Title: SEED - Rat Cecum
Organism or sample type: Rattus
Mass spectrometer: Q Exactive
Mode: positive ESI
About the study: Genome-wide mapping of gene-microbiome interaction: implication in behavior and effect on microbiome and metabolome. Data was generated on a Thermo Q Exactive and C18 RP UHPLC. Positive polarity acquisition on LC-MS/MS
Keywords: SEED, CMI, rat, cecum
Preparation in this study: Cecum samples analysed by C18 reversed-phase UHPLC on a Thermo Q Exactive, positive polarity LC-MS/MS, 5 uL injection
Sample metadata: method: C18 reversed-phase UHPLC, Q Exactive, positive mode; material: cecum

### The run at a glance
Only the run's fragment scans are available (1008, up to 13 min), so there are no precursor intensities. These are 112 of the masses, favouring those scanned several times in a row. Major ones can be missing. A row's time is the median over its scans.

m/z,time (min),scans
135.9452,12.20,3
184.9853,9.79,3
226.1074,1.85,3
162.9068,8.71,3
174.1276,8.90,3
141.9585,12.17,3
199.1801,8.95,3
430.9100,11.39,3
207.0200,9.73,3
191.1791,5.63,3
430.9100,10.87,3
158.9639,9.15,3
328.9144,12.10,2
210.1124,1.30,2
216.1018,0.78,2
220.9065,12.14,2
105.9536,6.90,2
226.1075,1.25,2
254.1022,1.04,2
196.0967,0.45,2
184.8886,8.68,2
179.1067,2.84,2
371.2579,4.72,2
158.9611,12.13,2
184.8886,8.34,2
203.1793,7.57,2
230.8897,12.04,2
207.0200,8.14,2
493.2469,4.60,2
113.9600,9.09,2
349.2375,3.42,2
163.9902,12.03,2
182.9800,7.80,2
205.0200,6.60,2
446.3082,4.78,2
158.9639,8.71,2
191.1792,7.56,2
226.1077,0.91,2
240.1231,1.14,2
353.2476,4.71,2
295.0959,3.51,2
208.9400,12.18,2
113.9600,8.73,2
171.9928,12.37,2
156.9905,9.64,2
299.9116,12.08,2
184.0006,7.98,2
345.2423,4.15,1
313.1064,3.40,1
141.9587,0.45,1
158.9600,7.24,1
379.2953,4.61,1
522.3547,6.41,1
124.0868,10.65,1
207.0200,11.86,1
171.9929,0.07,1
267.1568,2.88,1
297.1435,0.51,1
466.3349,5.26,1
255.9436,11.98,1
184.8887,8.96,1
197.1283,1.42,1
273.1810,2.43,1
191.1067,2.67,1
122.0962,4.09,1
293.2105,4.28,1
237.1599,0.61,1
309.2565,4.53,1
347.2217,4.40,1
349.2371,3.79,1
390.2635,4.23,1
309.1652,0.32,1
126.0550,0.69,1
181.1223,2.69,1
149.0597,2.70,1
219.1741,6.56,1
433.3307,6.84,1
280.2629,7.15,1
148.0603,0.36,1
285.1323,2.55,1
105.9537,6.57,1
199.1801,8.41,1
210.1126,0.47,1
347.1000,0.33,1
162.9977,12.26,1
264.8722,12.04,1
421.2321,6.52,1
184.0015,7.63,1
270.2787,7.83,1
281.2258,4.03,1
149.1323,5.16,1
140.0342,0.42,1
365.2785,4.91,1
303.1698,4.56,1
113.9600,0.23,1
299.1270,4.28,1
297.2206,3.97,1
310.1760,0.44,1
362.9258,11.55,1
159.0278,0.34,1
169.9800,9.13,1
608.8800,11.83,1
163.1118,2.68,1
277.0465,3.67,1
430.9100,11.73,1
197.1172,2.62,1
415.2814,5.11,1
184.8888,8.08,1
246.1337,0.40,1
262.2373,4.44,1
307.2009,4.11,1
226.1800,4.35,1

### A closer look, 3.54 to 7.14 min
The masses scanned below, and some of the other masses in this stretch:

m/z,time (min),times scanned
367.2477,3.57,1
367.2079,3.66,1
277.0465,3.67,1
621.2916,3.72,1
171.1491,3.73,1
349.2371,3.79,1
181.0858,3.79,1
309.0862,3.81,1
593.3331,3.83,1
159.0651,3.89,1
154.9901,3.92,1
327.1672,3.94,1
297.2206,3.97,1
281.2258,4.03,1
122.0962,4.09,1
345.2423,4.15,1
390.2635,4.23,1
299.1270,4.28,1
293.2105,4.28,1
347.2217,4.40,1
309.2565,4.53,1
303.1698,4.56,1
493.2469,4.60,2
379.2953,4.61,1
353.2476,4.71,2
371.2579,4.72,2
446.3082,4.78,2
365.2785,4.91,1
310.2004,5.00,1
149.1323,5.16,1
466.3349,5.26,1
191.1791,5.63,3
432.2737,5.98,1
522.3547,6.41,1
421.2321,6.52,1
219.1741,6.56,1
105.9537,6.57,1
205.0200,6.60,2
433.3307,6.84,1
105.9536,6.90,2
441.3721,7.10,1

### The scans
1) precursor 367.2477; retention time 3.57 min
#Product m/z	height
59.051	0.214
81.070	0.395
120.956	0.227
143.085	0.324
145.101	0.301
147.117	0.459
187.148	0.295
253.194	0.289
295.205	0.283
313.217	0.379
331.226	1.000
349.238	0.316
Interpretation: The ion is C21H35O5+.
Fragment ions: 81.070 C6H9+; 143.085 C11H11+; 145.101 C11H13+; 147.117 C11H15+; 187.148 C14H19+; 253.194 C19H25+; 295.205 C21H27O+; 313.217 C21H29O2+ (loss of 3 H2O); 331.226 C21H31O3+ (loss of 2 H2O); 349.238 C21H33O4+ (loss of H2O)

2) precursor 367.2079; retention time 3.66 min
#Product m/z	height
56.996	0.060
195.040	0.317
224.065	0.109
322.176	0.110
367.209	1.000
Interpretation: Tentative composition C18H32NaO6+. This scan alone may not settle the call.

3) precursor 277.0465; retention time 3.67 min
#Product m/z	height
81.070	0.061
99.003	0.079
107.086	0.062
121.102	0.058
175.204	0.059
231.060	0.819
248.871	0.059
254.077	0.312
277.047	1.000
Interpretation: The ion is C15H10NaO4+. This ion alone may not settle the call. Much of the strong signal is not assigned to this ion.

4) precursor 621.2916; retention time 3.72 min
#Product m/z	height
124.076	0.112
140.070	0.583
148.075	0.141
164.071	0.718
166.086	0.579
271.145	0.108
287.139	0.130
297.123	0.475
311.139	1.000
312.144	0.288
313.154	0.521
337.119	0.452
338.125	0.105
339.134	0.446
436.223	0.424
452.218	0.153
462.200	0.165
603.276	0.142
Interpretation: Likely formula C33H40N4O8 ([M+H]+, ion C33H41N4O8+).
Fragment ions: 124.076 C7H10NO+; 140.070 C7H10NO2+; 148.075 C9H10NO+; 164.071 C9H10NO2+; 166.086 C9H12NO2+; 271.145 C16H19N2O2+; 287.139 C16H19N2O3+; 297.123 C17H17N2O3+; 311.139 C18H19N2O3+; 313.154 C18H21N2O3+; 337.119 C19H17N2O4+; 339.134 C19H19N2O4+; 436.223 C25H30N3O4+; 452.218 C25H30N3O5+

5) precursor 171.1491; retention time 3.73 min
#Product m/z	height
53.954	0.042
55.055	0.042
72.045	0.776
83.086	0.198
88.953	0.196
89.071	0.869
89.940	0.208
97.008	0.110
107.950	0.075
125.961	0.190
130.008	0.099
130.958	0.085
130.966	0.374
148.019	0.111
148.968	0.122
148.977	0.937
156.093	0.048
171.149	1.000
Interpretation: Tentative composition C9H19N2O+.

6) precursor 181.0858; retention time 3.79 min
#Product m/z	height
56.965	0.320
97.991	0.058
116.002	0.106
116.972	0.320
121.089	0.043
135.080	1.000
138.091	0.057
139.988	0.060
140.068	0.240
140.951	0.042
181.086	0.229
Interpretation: Likely formula C10H12O3 ([M+H]+, ion C10H13O3+).
Fragment ions: 135.080 C9H11O+ (loss of CH2O2); 181.086 C10H13O3+ (precursor)

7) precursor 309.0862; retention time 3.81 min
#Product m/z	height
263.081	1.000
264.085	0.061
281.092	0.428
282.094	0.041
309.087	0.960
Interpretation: [M+H]+ of C17H12N2O4, probably Flazin, O=C(O)c1cc2c([nH]c3ccccc32)c(-c2ccc(CO)o2)n1.
Ranked candidates for C17H12N2O4 [M+H]+: Flazin, O=C(O)c1cc2c([nH]c3ccccc32)c(-c2ccc(CO)o2)n1: 0.75; something else: 0.25
Fragment ions: 263.081 C16H11N2O2+ (loss of CH2O2); 281.092 C16H13N2O3+ (loss of CO); 309.087 C17H13N2O4+ (precursor)

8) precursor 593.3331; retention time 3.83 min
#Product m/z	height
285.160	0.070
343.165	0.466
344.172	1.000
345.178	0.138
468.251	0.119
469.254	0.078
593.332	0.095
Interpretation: Likely formula C33H44N4O6 ([M+H]+, ion C33H45N4O6+). Class: Tetrapyrroles and derivatives.
Ranked candidates for C33H44N4O6 [M+H]+: CCC1=C(C)C(Cc2[nH]c(C=C3N=C(CC4NC(=O)C(C)C4CC)C(C)=C3CCC(=O)O)c(CCC(=O)O)c2C)NC1=O (in silico): 0.16; something else: 0.84
Fragment ions: 285.160 C17H21N2O2+; 343.165 C19H23N2O4+; 344.172 C19H24N2O4+•; 593.332 C33H45N4O6+ (precursor)

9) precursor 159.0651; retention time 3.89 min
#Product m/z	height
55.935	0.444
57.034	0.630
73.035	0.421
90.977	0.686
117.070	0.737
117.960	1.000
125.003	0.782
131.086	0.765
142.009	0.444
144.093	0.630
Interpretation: Reads as inorganic or metal-containing ion. This scan alone may not settle the call.

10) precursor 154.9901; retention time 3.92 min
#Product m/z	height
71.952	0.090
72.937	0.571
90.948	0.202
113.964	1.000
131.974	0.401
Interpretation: Reads as inorganic or metal-containing ion.

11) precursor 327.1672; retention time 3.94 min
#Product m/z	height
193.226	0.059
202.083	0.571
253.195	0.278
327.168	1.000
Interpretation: Likely formula C17H24N2O3 ([M+Na]+, ion C17H24N2NaO3+). This scan alone may not settle the call.
Fragment ions: 202.083 C10H13NNaO2+; 327.168 C17H24N2NaO3+ (precursor)

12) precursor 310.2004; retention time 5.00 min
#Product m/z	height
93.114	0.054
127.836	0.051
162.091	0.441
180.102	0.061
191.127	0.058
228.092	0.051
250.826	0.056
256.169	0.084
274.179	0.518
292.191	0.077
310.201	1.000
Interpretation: Tentative composition C17H28NO4+.
Fragment ions: 162.091 C10H12NO+; 180.102 C10H14NO2+; 191.127 C9H19O4+; 256.169 C17H22NO+ (loss of 3 H2O); 274.179 C17H24NO2+ (loss of 2 H2O); 292.191 C17H26NO3+ (loss of H2O); 310.201 C17H28NO4+ (precursor)

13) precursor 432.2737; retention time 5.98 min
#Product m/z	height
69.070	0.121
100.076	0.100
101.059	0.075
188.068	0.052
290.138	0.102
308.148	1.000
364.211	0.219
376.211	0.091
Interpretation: Tentative composition C25H38NO5+.
Fragment ions: 69.070 C5H9+; 100.076 C5H10NO+; 101.059 C5H9O2+; 290.138 C16H20NO4+; 308.148 C16H22NO5+; 364.211 C20H30NO5+ (loss of C5H8); 376.211 C21H30NO5+ (loss of C4H8)

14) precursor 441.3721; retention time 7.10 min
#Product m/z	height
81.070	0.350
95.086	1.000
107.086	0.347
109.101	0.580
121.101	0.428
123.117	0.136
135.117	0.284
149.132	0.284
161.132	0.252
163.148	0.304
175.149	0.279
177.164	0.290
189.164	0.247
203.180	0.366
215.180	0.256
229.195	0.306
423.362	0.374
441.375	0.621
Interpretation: [M+H]+ of C30H48O2. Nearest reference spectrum Soyaspongenol C, CC1(C)C=CC2(C)CCC3(C)C(=CCC4C5(C)CCC(O)C(C)(CO)C5CCC43C)C2C1; the fit is partial, so an isomer is as likely.
Fragment ions: 81.070 C6H9+; 95.086 C7H11+; 107.086 C8H11+; 109.101 C8H13+; 121.101 C9H13+; 123.117 C9H15+; 135.117 C10H15+; 149.132 C11H17+; 161.132 C12H17+; 163.148 C12H19+; 175.149 C13H19+; 177.164 C13H21+; 189.164 C14H21+; 203.180 C15H23+; 215.180 C16H23+; 229.195 C17H25+; 423.362 C30H47O+ (loss of H2O); 441.375 C30H49O2+ (precursor)

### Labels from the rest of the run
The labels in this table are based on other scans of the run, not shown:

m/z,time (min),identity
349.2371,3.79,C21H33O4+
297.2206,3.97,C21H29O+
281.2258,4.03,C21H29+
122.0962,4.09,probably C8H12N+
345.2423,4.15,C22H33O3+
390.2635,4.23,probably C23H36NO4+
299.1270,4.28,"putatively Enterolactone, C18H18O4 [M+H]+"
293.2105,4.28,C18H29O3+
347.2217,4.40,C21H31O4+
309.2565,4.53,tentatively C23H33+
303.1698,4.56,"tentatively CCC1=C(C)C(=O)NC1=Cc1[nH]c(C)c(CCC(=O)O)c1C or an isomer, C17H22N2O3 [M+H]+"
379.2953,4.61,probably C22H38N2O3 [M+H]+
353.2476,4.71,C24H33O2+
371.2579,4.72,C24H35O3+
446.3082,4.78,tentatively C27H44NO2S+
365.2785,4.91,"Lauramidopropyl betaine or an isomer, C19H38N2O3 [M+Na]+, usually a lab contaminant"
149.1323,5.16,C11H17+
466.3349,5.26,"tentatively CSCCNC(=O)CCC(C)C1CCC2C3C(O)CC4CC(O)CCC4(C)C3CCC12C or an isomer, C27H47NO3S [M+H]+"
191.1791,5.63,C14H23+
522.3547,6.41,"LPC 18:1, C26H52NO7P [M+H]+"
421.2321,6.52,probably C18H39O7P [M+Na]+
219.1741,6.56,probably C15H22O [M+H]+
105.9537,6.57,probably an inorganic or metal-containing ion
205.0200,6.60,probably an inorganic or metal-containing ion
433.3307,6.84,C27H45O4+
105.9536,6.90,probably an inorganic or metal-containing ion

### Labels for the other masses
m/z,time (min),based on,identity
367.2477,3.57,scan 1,C21H35O5+
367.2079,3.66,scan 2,tentatively C18H32NaO6+
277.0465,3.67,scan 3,probably C15H10NaO4+ (the spectrum may be mixed)
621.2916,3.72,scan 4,probably C33H40N4O8 [M+H]+
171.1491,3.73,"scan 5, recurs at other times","tentatively C9H19N2O+ (perhaps background, or a peak's tail)"
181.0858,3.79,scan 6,probably C10H12O3 [M+H]+
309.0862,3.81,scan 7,"likely Flazin, C17H12N2O4 [M+H]+"
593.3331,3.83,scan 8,probably C33H44N4O6 [M+H]+
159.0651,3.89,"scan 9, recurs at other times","probably an inorganic or metal-containing ion (perhaps background, or a peak's tail)"
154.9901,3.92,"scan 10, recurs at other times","probably an inorganic or metal-containing ion (perhaps background, or a peak's tail)"
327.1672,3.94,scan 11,probably C17H24N2O3 [M+Na]+
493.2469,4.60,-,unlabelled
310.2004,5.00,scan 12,tentatively C17H28NO4+
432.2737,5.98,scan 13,tentatively C25H38NO5+
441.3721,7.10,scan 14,"tentatively Soyaspongenol C or an isomer, C30H48O2 [M+H]+"